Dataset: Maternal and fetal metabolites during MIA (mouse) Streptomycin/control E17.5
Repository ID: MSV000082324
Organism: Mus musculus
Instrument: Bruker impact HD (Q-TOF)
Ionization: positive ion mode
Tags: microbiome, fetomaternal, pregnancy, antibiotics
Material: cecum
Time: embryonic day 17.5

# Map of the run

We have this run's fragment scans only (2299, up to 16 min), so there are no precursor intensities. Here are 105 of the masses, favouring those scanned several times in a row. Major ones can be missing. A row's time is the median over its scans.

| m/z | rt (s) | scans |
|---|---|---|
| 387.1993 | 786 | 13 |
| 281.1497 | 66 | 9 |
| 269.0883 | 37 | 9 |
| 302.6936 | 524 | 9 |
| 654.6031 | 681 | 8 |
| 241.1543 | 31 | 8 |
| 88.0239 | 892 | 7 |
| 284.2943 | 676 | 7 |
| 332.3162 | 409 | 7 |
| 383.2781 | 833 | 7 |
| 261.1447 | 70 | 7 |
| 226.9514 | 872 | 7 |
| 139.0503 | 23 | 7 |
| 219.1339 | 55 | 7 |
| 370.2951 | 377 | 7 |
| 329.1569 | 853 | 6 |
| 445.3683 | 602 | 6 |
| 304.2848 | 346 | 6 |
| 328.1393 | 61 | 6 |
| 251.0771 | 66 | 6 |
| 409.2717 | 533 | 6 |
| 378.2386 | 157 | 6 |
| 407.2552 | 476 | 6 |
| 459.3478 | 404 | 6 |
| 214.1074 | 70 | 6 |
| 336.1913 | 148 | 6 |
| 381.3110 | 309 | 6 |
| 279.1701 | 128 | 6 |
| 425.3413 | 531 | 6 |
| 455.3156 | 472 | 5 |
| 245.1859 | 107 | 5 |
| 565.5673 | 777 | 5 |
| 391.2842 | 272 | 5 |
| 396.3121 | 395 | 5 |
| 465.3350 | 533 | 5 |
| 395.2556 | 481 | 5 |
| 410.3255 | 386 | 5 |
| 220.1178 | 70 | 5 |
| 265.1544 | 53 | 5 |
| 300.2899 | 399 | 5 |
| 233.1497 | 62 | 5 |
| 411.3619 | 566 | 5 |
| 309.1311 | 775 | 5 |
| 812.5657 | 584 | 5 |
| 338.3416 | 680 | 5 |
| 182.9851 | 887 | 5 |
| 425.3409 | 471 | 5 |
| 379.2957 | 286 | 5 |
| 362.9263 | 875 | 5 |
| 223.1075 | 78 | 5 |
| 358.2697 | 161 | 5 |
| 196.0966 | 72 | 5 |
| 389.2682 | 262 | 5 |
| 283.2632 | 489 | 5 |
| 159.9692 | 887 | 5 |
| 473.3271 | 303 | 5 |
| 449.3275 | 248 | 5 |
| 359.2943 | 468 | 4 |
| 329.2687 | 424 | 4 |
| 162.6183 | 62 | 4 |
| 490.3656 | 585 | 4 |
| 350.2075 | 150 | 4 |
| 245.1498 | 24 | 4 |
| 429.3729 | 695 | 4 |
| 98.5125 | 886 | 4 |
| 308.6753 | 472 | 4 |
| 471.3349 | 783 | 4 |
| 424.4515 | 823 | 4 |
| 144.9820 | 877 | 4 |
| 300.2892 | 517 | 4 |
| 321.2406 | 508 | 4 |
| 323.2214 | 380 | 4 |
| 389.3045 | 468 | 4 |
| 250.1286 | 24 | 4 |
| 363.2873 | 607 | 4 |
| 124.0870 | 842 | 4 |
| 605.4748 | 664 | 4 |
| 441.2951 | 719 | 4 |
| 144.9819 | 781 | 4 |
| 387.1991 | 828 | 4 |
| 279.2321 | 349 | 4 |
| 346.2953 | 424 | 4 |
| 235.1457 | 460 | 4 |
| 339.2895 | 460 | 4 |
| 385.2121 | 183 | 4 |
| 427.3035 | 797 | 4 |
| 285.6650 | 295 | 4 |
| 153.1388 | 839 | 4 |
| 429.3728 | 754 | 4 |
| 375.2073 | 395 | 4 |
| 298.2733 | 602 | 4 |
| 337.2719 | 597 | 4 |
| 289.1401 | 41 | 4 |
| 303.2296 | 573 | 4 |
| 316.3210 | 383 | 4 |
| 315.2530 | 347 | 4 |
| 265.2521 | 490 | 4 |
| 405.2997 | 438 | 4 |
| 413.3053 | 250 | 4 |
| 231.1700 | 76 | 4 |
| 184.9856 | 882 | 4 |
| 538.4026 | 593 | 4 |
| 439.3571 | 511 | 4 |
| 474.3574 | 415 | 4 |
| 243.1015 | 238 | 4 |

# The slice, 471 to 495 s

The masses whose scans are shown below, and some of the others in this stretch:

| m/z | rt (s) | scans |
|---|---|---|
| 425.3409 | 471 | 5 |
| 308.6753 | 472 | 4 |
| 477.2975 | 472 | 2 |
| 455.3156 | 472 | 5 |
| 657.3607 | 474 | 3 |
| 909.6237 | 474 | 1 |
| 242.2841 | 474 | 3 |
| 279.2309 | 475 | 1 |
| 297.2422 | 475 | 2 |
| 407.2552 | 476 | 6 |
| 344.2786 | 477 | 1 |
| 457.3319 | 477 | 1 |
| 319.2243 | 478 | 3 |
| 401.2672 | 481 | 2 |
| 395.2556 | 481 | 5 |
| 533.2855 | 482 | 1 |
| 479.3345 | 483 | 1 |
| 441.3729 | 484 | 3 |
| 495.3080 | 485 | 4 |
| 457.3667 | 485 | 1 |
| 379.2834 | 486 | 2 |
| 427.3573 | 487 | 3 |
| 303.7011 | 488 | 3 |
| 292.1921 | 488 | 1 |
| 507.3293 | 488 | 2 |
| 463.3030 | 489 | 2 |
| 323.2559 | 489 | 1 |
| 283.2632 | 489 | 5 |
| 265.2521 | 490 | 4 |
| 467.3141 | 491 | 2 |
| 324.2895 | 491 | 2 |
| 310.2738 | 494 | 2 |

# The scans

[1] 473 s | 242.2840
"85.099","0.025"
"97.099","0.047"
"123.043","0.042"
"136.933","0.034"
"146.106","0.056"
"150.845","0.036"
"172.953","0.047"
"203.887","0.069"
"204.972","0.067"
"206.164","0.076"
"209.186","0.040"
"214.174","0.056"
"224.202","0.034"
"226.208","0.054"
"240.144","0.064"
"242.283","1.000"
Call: Best ion formula, uncertain: C16H36N+.

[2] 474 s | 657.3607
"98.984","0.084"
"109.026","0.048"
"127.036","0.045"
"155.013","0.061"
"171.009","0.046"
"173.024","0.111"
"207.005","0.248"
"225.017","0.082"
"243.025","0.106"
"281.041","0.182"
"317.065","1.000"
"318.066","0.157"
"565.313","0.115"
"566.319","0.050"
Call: Tentative formulas, best first: C35H54NaO10+ 0.11.

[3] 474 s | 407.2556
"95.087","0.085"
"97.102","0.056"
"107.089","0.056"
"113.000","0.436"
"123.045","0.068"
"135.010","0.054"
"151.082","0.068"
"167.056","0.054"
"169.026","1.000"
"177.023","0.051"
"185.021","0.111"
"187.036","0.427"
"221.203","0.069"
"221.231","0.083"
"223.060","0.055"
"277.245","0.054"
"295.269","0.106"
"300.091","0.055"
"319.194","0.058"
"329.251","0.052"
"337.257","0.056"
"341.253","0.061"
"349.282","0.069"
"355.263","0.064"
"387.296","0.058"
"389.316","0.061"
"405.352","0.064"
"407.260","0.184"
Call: Fragments with one fitting formula: 123.045 C7H7O2+, 97.102 C7H13+, 95.087 C7H11+. Tentative formulas, best first: C20H40O6P+ 0.49.

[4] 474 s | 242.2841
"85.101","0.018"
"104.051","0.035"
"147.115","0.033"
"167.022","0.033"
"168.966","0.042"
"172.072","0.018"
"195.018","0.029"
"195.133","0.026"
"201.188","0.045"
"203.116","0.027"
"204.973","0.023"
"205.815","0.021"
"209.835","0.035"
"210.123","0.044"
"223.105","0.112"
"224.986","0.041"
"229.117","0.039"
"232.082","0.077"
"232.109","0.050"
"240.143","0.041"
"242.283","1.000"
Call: Best ion formula, uncertain: C16H36N+.

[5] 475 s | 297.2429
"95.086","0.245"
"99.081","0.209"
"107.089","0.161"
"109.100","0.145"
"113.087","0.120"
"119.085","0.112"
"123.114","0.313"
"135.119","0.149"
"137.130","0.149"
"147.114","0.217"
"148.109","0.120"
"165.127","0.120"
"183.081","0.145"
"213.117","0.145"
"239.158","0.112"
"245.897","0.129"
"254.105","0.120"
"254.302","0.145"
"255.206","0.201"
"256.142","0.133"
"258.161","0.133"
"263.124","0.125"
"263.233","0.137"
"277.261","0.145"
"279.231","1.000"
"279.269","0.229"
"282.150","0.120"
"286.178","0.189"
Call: Losses from the precursor: H2O to 279.231. Peaks explained: 279.231 C18H31O2+, 95.086 C7H11+. The ion is C18H33O3+. Much of the strong signal is not assigned to this ion.

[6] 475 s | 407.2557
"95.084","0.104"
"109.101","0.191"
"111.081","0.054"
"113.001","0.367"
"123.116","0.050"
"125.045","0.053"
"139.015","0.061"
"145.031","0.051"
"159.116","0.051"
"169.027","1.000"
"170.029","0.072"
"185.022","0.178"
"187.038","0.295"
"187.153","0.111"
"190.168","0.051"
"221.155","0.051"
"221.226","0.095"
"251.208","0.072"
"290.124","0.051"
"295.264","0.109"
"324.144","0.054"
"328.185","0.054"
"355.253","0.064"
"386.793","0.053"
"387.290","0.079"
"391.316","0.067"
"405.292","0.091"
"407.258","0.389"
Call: Tentative formulas, best first: C20H40O6P+ 0.50.

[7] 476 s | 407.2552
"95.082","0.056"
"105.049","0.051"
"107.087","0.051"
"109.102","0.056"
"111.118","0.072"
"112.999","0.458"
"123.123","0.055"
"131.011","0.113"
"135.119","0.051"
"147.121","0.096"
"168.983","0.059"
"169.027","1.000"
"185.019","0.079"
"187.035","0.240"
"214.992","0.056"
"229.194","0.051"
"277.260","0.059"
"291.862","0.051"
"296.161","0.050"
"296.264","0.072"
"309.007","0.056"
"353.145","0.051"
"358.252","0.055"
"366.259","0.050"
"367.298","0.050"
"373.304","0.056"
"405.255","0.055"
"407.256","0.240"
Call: Fragments with one fitting formula: 111.118 C8H15+, 109.102 C8H13+, 107.087 C8H11+.

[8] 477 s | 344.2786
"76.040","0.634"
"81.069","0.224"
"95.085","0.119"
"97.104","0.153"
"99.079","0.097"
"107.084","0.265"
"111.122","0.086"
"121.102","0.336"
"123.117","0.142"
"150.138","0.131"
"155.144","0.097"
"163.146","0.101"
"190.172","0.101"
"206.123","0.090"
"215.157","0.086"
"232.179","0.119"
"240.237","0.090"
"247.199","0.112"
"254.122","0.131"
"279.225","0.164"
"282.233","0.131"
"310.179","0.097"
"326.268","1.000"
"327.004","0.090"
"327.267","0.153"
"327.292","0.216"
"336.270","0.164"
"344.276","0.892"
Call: Losses from the precursor: H2O to 326.268. Tentative formulas, best first: C19H38NO4+ 0.94. Top candidate: [M+H]+ of C19H37NO4. Assuming C19H38NO4+: fragments: 326.268 C19H36NO3+, 121.102 C9H13+, 76.040 C2H6NO2+. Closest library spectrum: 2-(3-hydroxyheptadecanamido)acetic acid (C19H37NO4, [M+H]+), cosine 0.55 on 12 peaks; too weak to name it.

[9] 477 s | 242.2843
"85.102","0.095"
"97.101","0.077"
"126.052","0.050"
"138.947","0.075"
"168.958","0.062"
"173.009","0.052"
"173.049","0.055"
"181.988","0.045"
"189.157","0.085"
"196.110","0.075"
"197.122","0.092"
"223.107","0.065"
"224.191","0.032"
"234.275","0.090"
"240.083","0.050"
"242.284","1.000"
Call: Assigned ions: 97.101 C7H13+, 85.102 C6H13+. The ion is C16H36N+.

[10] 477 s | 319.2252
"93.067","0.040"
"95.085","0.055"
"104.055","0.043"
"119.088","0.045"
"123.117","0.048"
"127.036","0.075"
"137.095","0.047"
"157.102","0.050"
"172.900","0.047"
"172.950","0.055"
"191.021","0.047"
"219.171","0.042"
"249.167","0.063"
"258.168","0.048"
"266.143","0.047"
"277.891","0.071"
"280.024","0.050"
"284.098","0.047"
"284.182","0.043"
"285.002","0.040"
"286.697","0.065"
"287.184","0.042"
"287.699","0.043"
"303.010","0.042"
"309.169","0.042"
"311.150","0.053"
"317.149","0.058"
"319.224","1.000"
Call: The ion is C18H32NaO3+. Another ion of the same compound would help confirm this.

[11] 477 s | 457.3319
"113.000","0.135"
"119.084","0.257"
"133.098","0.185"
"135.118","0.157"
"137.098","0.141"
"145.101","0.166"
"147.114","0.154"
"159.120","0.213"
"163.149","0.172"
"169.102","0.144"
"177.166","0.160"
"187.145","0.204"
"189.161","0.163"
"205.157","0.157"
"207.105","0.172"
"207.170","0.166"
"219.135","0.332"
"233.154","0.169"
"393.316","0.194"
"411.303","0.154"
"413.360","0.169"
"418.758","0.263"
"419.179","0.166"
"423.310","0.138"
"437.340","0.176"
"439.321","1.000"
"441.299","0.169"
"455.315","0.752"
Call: Losses from the precursor: H2O to 439.321, CH2O2 + H2O to 393.316. Assigned ions: 439.321 C29H43O3+, 393.316 C28H41O+, 163.149 C12H19+, 119.084 C9H11+. The ion is C29H45O4+.

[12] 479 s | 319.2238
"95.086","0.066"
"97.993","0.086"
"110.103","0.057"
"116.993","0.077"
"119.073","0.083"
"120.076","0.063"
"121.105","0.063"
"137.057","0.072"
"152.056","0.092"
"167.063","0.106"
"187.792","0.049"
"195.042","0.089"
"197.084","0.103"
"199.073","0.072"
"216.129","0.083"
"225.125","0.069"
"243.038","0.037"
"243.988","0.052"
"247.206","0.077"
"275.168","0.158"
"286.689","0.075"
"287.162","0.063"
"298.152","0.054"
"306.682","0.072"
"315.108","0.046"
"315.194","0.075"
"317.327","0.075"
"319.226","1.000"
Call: The ion is C18H32NaO3+. Another ion of the same compound would help confirm this.

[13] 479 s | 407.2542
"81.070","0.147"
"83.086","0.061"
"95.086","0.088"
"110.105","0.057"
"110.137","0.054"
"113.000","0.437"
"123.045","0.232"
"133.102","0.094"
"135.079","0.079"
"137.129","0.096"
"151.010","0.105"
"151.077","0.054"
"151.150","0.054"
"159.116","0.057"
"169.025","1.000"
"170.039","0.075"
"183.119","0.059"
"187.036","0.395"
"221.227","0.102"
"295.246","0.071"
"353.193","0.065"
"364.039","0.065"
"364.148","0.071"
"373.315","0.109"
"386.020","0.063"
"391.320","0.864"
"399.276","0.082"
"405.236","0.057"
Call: Fragments with one fitting formula: 133.102 C10H13+, 123.045 C7H7O2+, 95.086 C7H11+, 83.086 C6H11+, 81.070 C6H9+.

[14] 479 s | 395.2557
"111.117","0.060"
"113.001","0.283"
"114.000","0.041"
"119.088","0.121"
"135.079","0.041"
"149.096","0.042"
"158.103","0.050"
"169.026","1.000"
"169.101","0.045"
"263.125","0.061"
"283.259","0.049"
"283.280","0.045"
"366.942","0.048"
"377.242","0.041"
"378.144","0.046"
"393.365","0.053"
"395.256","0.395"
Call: Best ion formula, uncertain: C19H40O6P+.

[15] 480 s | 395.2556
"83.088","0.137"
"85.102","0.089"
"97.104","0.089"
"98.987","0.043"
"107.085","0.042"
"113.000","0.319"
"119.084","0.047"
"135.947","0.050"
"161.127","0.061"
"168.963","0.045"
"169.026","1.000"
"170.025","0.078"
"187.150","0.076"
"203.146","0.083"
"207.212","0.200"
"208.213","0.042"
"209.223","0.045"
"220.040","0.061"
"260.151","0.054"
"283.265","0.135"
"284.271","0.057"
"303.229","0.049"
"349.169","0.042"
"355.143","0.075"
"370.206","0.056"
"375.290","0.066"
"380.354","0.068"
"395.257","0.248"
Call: Fragments with one fitting formula: 85.102 C6H13+. Tentative formulas, best first: C19H40O6P+ 0.32.

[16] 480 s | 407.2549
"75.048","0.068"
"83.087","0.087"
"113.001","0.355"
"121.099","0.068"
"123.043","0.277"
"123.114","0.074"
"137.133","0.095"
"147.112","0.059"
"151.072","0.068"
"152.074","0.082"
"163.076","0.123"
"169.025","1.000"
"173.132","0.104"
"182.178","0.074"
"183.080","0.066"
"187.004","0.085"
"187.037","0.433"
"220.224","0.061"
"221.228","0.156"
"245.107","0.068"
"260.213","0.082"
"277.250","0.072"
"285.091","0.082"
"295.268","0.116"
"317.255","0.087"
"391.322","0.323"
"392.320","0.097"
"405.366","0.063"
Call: Fragments with one fitting formula: 173.132 C13H17+, 147.112 C6H15N2O2+, 137.133 C10H17+.

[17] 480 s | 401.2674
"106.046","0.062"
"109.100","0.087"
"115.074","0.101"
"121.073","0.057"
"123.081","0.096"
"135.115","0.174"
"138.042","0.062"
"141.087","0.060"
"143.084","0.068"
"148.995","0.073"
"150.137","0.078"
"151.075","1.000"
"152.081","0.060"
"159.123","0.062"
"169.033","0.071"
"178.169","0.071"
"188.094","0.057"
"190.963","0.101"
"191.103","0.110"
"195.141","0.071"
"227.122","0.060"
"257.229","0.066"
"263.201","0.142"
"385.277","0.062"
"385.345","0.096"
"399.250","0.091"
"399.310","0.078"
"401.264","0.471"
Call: Likely formula C25H36O4 ([M+H]+, ion C25H37O4+). A better scan would help confirm this.
Ranked candidates for C25H36O4 [M+H]+:
  11'-carboxy-gamma-tocotrienol, CC(=CCCC1(C)CCc2cc(O)c(C)c(C)c2O1)CCC=C(C)CCC(=O)O: 0.34
  something else: 0.66

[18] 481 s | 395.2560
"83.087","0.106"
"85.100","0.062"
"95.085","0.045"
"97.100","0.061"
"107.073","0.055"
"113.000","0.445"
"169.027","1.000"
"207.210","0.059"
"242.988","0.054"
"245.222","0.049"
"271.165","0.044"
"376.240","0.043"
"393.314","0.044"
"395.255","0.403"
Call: Fragments with one fitting formula: 97.100 C7H13+, 85.100 C6H13+.

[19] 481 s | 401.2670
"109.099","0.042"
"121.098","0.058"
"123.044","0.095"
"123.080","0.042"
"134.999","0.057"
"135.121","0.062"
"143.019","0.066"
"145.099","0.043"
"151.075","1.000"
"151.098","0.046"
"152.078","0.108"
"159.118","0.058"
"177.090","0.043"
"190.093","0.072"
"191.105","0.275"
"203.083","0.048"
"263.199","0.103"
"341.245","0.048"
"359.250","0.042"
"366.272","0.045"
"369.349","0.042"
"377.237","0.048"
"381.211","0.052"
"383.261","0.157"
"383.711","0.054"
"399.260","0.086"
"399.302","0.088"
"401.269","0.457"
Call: Best ion formula, uncertain: C25H37O4+.
Ranked candidates for C25H36O4 [M+H]+:
  11'-carboxy-gamma-tocotrienol, CC(=CCCC1(C)CCc2cc(O)c(C)c(C)c2O1)CCC=C(C)CCC(=O)O: 0.38
  something else: 0.62

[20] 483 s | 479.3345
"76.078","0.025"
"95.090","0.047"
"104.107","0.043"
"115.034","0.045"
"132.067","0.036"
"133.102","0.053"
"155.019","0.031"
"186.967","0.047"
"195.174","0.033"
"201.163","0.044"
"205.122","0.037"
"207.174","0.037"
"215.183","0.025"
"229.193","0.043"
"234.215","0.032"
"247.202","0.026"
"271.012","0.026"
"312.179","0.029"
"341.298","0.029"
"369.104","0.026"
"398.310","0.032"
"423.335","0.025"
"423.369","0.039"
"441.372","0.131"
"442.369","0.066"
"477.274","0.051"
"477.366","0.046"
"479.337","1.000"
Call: Fragments with one fitting formula: 133.102 C10H13+, 104.107 C5H14NO+.

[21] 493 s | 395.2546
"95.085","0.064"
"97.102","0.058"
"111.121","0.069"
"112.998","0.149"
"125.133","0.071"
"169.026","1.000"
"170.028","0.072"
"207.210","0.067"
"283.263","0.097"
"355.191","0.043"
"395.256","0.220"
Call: Best ion formula, uncertain: C19H40O6P+. A better scan would help confirm this.

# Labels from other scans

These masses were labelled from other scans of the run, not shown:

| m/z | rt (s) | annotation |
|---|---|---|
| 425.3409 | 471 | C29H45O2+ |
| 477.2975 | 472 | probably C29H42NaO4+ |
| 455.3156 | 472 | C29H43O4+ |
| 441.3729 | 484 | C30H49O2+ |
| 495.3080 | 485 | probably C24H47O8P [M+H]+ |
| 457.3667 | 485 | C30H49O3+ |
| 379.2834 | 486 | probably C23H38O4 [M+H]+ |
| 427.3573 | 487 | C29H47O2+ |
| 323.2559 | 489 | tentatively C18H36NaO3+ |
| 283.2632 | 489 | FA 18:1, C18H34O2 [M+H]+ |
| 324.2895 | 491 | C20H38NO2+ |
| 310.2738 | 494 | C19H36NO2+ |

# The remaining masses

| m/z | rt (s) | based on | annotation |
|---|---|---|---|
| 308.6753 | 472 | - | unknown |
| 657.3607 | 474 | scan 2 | unknown |
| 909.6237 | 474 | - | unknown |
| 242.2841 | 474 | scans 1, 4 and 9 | tentatively C16H36N+ |
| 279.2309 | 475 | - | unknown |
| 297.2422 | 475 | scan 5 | probably C18H33O3+ (the spectrum may be mixed) |
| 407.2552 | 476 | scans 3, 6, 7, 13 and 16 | unknown |
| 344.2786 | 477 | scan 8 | unknown |
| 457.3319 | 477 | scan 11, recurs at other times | probably C29H45O4+ (perhaps background, or a peak's tail) |
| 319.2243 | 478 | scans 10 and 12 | probably C18H32NaO3+ |
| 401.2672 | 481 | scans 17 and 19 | probably C25H36O4 [M+H]+ |
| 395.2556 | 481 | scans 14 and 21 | tentatively C19H40O6P+ |
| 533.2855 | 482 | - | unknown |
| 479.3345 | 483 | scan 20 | unknown |
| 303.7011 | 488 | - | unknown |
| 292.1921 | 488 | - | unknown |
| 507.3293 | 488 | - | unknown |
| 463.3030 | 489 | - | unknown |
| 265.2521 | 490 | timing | probably [M+H-H2O]+ of the molecule that gives 283.2632 (FA 18:1) |
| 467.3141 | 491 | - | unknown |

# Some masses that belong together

- At 489 s, 2 masses probably come from one molecule, FA 18:1 (C18H34O2): 283.2632 [M+H]+ and 265.2521 [M+H-H2O]+.